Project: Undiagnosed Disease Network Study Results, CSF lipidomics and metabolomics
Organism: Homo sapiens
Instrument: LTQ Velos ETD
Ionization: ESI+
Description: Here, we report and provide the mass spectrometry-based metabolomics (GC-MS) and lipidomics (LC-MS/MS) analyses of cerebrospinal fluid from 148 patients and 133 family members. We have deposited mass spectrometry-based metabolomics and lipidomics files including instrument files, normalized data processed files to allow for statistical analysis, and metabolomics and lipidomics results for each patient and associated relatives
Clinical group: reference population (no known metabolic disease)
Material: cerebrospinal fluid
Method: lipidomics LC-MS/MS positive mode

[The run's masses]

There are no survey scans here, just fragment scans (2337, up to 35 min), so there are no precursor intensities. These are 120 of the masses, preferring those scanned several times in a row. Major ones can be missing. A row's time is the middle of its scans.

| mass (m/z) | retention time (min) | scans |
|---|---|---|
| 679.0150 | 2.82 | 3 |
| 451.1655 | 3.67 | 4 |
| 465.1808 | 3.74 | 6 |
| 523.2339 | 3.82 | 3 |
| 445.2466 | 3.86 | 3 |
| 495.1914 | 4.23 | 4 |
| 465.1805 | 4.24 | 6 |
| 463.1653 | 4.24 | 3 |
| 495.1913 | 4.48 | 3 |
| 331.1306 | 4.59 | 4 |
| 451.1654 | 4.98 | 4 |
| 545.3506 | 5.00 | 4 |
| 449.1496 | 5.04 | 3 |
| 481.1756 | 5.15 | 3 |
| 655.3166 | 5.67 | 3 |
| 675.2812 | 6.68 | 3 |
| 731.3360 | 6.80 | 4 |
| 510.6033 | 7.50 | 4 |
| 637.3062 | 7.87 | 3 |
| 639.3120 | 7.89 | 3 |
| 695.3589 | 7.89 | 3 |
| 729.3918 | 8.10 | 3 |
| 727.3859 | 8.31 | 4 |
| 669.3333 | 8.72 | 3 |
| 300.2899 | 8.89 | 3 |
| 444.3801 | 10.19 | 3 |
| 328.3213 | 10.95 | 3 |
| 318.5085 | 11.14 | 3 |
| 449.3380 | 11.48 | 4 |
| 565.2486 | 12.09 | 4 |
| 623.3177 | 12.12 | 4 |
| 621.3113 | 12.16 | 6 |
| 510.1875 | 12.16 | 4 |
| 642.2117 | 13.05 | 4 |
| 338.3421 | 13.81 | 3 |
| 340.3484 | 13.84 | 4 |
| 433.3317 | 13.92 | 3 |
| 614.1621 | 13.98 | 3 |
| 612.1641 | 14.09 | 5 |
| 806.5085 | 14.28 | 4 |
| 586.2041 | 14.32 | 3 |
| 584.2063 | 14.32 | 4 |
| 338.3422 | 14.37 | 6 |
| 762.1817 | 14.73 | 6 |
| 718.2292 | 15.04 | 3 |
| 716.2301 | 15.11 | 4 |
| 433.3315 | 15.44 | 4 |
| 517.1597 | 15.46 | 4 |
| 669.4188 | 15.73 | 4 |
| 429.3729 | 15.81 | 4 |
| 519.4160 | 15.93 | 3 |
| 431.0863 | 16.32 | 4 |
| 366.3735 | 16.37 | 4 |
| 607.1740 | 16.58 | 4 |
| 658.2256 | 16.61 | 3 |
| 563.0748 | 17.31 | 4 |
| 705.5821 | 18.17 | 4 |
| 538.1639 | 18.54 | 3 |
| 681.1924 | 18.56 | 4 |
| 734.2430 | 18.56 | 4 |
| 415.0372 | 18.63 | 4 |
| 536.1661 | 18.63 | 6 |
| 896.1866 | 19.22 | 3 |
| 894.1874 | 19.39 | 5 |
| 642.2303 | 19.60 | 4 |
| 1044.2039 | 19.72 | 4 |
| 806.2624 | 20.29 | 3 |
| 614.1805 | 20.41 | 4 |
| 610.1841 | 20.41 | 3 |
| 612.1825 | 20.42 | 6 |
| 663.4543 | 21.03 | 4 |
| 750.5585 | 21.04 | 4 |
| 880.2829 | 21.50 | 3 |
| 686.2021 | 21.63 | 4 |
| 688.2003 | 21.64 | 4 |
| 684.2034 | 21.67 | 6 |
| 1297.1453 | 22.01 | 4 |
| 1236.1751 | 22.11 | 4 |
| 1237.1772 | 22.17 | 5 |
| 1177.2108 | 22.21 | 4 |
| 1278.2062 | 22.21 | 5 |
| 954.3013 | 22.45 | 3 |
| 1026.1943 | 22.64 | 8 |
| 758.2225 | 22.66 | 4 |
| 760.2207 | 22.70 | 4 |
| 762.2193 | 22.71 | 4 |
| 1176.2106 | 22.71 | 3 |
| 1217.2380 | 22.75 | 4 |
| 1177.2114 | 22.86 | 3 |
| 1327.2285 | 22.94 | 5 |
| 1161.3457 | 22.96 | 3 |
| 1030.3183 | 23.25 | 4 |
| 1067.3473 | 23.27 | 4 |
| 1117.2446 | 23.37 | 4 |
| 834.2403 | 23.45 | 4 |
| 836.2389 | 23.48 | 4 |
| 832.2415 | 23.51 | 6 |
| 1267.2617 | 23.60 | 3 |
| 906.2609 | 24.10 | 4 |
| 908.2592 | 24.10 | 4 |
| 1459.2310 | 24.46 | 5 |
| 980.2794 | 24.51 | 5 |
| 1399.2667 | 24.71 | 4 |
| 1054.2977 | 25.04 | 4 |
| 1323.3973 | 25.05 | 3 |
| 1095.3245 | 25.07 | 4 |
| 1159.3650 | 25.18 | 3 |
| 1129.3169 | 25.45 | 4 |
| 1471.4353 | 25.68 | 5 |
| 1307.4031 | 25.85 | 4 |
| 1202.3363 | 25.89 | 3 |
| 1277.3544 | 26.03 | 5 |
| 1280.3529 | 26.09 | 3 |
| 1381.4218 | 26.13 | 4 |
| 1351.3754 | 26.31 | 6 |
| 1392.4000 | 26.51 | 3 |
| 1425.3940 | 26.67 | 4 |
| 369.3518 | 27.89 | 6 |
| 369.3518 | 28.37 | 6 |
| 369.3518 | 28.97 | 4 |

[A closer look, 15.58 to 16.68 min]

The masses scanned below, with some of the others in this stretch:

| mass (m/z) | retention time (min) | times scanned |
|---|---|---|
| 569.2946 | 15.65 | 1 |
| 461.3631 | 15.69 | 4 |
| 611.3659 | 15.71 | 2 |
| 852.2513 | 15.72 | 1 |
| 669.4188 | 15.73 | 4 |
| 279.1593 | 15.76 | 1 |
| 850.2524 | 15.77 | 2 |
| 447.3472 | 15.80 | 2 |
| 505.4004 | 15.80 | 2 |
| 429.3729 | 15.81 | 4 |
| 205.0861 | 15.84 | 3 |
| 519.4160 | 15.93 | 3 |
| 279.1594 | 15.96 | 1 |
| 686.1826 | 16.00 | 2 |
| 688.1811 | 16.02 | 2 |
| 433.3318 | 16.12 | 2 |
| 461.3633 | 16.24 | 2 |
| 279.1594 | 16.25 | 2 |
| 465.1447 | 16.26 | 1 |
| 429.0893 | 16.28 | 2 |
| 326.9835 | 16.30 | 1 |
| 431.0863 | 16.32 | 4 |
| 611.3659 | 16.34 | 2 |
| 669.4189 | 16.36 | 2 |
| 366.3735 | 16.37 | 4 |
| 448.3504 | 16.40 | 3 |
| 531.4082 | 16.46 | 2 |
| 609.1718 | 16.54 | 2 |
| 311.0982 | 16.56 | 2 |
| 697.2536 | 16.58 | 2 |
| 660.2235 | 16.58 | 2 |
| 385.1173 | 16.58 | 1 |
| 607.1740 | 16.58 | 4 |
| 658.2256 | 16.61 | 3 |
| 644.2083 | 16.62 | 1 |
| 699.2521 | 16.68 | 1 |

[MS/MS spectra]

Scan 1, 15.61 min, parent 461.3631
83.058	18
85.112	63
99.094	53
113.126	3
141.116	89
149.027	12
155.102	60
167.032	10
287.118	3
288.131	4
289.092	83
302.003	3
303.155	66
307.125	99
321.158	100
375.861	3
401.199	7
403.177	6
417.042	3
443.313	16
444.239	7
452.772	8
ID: Composition C29H49O4+; not identified further. A better scan would help confirm this. Much of the strong signal is not assigned to this ion.

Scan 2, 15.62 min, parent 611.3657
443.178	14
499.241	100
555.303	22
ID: Ion formula probably C40H52O3P+. Likely class: Benzene and substituted derivatives.
Possible structures for C40H51O3P [M+H]+ (probability): 0.10 CC(C)(C)c1ccc(OP(Oc2ccc(-c3ccccc3)cc2)Oc2ccc(C(C)(C)C)cc2C(C)(C)C)c(C(C)(C)C)c1 (in silico) | 0.90 not listed
Peak formulas, by exact mass: 555.303: C36H44O3P+ | 499.241: C32H36O3P+ | 443.178: C28H28O3P+

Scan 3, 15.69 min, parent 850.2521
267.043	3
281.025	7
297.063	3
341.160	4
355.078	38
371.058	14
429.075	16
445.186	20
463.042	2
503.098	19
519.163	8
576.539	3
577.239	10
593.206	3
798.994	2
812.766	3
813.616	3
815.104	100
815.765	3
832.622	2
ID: Likely siloxane background ion. A better scan would help confirm this.

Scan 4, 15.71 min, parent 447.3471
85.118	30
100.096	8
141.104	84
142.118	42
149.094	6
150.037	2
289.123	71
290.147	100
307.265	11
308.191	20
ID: Ion formula probably C28H47O4+. Much of the strong signal is not assigned to this ion.

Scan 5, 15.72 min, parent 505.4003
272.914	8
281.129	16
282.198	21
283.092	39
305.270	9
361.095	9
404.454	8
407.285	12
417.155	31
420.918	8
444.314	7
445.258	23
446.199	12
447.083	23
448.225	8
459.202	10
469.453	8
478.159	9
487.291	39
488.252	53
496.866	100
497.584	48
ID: Ion formula probably C30H53N2O4+. A better scan would help confirm this. Much of the strong signal is not assigned to this ion.

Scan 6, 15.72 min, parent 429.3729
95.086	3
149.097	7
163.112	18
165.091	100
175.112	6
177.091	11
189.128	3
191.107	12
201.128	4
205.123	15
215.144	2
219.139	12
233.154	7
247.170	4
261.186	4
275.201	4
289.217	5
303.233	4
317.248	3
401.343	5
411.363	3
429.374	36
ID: Composition C29H49O2+; not identified further. Likely class: Prenol lipids.
Peak formulas, by exact mass: 429.374: C29H49O2+ precursor | 401.343: C27H45O2+ | 289.217: C19H29O2+ | 247.170: C16H23O2+ | 233.154: C15H21O2+ | 219.139: C14H19O2+ | 205.123: C13H17O2+ | 201.128: C14H17O+ | 191.107: C12H15O2+ | 177.091: C11H13O2+ | 175.112: C12H15O+ | 165.091: C10H13O2+ | 163.112: C11H15O+ | 149.097: C10H13O+

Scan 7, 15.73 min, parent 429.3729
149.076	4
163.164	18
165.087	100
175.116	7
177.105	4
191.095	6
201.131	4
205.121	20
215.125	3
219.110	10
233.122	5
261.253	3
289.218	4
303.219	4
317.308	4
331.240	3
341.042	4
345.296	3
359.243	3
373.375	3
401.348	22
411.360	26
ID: Ion formula probably C29H49O2+. Much of the strong signal is not assigned to this ion.

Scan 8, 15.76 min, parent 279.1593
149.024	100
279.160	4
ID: Ion C16H23O4+, likely [M+H]+ of C16H22O4; structure open. Likely class: Benzene and substituted derivatives.
Peak formulas, by exact mass: 279.160: C16H23O4+ precursor | 149.024: C8H5O3+

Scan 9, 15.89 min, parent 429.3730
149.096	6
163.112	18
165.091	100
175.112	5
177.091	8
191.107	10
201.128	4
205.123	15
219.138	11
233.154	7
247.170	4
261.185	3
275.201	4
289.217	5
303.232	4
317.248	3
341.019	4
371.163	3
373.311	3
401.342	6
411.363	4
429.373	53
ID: Composition C29H49O2+; not identified further. Likely class: Prenol lipids.
Peak formulas, by exact mass: 429.373: C29H49O2+ precursor | 411.363: C29H47O+ | 401.342: C27H45O2+ | 289.217: C19H29O2+ | 247.170: C16H23O2+ | 233.154: C15H21O2+ | 219.138: C14H19O2+ | 205.123: C13H17O2+ | 191.107: C12H15O2+ | 177.091: C11H13O2+ | 175.112: C12H15O+ | 165.091: C10H13O2+ | 163.112: C11H15O+ | 149.096: C10H13O+

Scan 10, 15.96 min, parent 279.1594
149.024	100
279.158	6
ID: Ion C16H23O4+, likely [M+H]+ of C16H22O4; structure open. Likely class: Benzene and substituted derivatives.
Possible structures for C16H22O4 [M+H]+ (probability): 0.34 Dibutyl phthalate, CCCCOC(=O)c1ccccc1C(=O)OCCCC | 0.07 Diisobutyl phthalate, CC(C)COC(=O)c1ccccc1C(=O)OCC(C)C | 0.07 Octyl hydrogen phthalate, CCCCCCCCOC(=O)c1ccccc1C(=O)O | 0.52 not listed
Peak formulas, by exact mass: 279.158: C16H23O4+ precursor | 149.024: C8H5O3+

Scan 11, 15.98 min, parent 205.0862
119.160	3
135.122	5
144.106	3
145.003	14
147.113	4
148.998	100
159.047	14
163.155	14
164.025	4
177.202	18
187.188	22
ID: Composition C12H13O3+; not identified further. A better scan would help confirm this. Much of the strong signal is not assigned to this ion.

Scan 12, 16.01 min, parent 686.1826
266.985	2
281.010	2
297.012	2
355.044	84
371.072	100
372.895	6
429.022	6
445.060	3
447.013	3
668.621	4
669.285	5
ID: Likely siloxane background ion. A better scan would help confirm this.

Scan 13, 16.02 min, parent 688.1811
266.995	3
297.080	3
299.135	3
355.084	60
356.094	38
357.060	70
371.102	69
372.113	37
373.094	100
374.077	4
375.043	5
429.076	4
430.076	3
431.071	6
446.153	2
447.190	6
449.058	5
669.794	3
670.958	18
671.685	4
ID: Likely siloxane background ion. A better scan would help confirm this.

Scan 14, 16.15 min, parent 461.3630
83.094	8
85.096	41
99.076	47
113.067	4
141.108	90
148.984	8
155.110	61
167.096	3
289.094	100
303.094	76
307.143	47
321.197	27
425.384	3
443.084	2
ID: Composition C29H49O4+; not identified further. A better scan would help confirm this. Much of the strong signal is not assigned to this ion.

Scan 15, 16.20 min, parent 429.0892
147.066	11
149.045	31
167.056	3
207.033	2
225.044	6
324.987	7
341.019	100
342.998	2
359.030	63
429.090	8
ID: Likely siloxane background ion.

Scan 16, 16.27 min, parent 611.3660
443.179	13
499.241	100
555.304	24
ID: Ion formula probably C40H52O3P+. Likely class: Benzene and substituted derivatives.
Possible structures for C40H51O3P [M+H]+ (probability): 0.10 CC(C)(C)c1ccc(OP(Oc2ccc(-c3ccccc3)cc2)Oc2ccc(C(C)(C)C)cc2C(C)(C)C)c(C(C)(C)C)c1 (in silico) | 0.90 not listed
Peak formulas, by exact mass: 555.304: C36H44O3P+ | 499.241: C32H36O3P+ | 443.179: C28H28O3P+

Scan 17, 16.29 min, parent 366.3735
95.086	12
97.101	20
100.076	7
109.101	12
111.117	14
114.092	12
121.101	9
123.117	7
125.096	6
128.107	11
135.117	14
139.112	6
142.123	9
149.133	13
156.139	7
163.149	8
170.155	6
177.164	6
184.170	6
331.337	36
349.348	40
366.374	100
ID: Ion C24H48NO+, likely [M+H]+ of C24H47NO; structure open. Likely class: Fatty Acyls.
Peak formulas, by exact mass: 366.374: C24H48NO+ precursor | 349.348: C24H45O+ | 331.337: C24H43+ | 184.170: C11H22NO+ | 177.164: C13H21+ | 170.155: C10H20NO+ | 163.149: C12H19+ | 156.139: C9H18NO+ | 149.133: C11H17+ | 142.123: C8H16NO+ | 139.112: C9H15O+ | 135.117: C10H15+ | 128.107: C7H14NO+ | 125.096: C8H13O+ | 123.117: C9H15+ | 121.101: C9H13+ | 114.092: C6H12NO+ | 111.117: C8H15+ | 109.101: C8H13+ | 100.076: C5H10NO+ | 97.101: C7H13+ | 95.086: C7H11+

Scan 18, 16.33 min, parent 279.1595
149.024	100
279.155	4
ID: Tentatively Dibutyl phthalate, CCCCOC(=O)c1ccccc1C(=O)OCCCC or a related isomer (C16H22O4, [M+H]+). Likely class: Benzene and substituted derivatives.
Peak formulas, by exact mass: 149.024: C8H5O3+

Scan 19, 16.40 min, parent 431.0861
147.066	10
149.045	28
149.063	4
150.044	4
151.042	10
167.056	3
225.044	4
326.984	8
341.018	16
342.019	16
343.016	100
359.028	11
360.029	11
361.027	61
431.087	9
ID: Likely metal adduct ion.

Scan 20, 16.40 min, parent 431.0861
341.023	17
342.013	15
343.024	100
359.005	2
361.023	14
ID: Ranked ion formulas (unconfirmed): C18H20KN2O8+ 0.23. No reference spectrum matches.

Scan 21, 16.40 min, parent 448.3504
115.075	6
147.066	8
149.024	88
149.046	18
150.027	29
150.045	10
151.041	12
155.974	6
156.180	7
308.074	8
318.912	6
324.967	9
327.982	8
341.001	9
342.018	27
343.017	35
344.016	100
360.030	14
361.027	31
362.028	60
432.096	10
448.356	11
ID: Ion formula probably C28H47O4+. What was isolated is the M+1 isotope of that ion.

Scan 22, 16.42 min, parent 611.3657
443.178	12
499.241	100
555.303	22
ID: Ion formula probably C40H52O3P+. Likely class: Benzene and substituted derivatives.
Possible structures for C40H51O3P [M+H]+ (probability): 0.10 CC(C)(C)c1ccc(OP(Oc2ccc(-c3ccccc3)cc2)Oc2ccc(C(C)(C)C)cc2C(C)(C)C)c(C(C)(C)C)c1 (in silico) | 0.90 not listed
Peak formulas, by exact mass: 555.303: C36H44O3P+ | 499.241: C32H36O3P+ | 443.178: C28H28O3P+

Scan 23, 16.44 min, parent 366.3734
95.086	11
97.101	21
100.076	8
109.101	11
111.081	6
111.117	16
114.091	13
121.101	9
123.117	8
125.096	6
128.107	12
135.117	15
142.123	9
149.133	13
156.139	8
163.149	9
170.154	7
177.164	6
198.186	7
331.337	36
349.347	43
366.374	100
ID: Ion C24H48NO+, likely [M+H]+ of C24H47NO; structure open. Likely class: Fatty Acyls.
Peak formulas, by exact mass: 366.374: C24H48NO+ precursor | 349.347: C24H45O+ | 331.337: C24H43+ | 198.186: C12H24NO+ | 177.164: C13H21+ | 170.154: C10H20NO+ | 163.149: C12H19+ | 156.139: C9H18NO+ | 149.133: C11H17+ | 142.123: C8H16NO+ | 135.117: C10H15+ | 128.107: C7H14NO+ | 125.096: C8H13O+ | 123.117: C9H15+ | 121.101: C9H13+ | 114.091: C6H12NO+ | 111.117: C8H15+ | 111.081: C7H11O+ | 109.101: C8H13+ | 100.076: C5H10NO+ | 97.101: C7H13+ | 95.086: C7H11+

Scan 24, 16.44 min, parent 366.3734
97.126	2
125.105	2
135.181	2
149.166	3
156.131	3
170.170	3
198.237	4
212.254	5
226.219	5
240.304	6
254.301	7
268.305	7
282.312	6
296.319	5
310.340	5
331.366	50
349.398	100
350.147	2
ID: Composition C24H48NO+; not identified further. A better scan would help confirm this. Much of the strong signal is not assigned to this ion.

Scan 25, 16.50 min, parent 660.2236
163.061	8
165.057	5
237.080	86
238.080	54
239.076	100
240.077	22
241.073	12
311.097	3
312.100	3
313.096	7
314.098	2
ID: Ranked ion formulas (unconfirmed): C31H38N3O11S+ 0.17. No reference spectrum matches.

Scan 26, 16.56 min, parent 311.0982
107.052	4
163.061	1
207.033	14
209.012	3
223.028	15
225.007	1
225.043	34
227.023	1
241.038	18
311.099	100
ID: Likely siloxane background ion.

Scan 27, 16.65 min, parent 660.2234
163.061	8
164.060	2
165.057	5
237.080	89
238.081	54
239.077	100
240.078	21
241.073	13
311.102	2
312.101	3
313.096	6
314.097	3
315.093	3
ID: By mass alone: 163.061 C6H11O5+. Ranked ion formulas (unconfirmed): C31H38N3O11S+ 0.15. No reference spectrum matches.

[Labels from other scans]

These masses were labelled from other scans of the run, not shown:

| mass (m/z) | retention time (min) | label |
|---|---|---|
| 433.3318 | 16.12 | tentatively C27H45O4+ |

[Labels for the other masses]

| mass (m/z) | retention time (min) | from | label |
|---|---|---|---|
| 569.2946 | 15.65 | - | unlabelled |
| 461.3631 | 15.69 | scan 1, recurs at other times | probably C29H49O4+ (the spectrum may be mixed) (perhaps background, or a peak's tail) |
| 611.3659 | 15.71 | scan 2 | tentatively C40H52O3P+ |
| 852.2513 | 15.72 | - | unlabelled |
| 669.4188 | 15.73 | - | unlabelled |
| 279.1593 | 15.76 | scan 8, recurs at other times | probably C16H22O4 [M+H]+ (perhaps background, or a peak's tail) |
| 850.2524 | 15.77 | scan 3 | probably a siloxane background ion |
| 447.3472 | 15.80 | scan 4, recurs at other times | tentatively C28H47O4+ (the spectrum may be mixed) (perhaps background, or a peak's tail) |
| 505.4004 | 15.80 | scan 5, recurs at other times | tentatively C30H53N2O4+ (the spectrum may be mixed) (perhaps background, or a peak's tail) |
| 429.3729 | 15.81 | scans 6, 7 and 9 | C29H49O2+ |
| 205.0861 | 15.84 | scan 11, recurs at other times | probably C12H13O3+ (the spectrum may be mixed) (perhaps background, or a peak's tail) |
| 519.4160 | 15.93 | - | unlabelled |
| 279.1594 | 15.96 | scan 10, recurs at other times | probably C16H22O4 [M+H]+ (perhaps background, or a peak's tail) |
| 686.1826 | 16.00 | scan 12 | probably a siloxane background ion |
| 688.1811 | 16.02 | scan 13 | probably a siloxane background ion |
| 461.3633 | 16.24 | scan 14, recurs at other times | probably C29H49O4+ (the spectrum may be mixed) (perhaps background, or a peak's tail) |
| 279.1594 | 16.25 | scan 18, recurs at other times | tentatively Dibutyl phthalate or an isomer, C16H22O4 [M+H]+, usually a lab contaminant (perhaps background, or a peak's tail) |
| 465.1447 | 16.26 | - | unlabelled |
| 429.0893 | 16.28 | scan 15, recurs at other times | probably a siloxane background ion (perhaps background, or a peak's tail) |
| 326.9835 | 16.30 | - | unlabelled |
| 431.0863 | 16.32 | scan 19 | probably a metal adduct ion |
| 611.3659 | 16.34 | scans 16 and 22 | tentatively C40H52O3P+ |
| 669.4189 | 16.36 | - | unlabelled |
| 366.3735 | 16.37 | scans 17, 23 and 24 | probably C24H47NO [M+H]+ |
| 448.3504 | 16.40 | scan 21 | perhaps an isotope peak of C28H47O4+ |
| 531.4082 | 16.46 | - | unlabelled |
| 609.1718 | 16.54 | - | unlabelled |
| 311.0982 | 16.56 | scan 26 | probably a siloxane background ion |
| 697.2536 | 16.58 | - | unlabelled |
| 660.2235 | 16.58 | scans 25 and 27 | unlabelled |
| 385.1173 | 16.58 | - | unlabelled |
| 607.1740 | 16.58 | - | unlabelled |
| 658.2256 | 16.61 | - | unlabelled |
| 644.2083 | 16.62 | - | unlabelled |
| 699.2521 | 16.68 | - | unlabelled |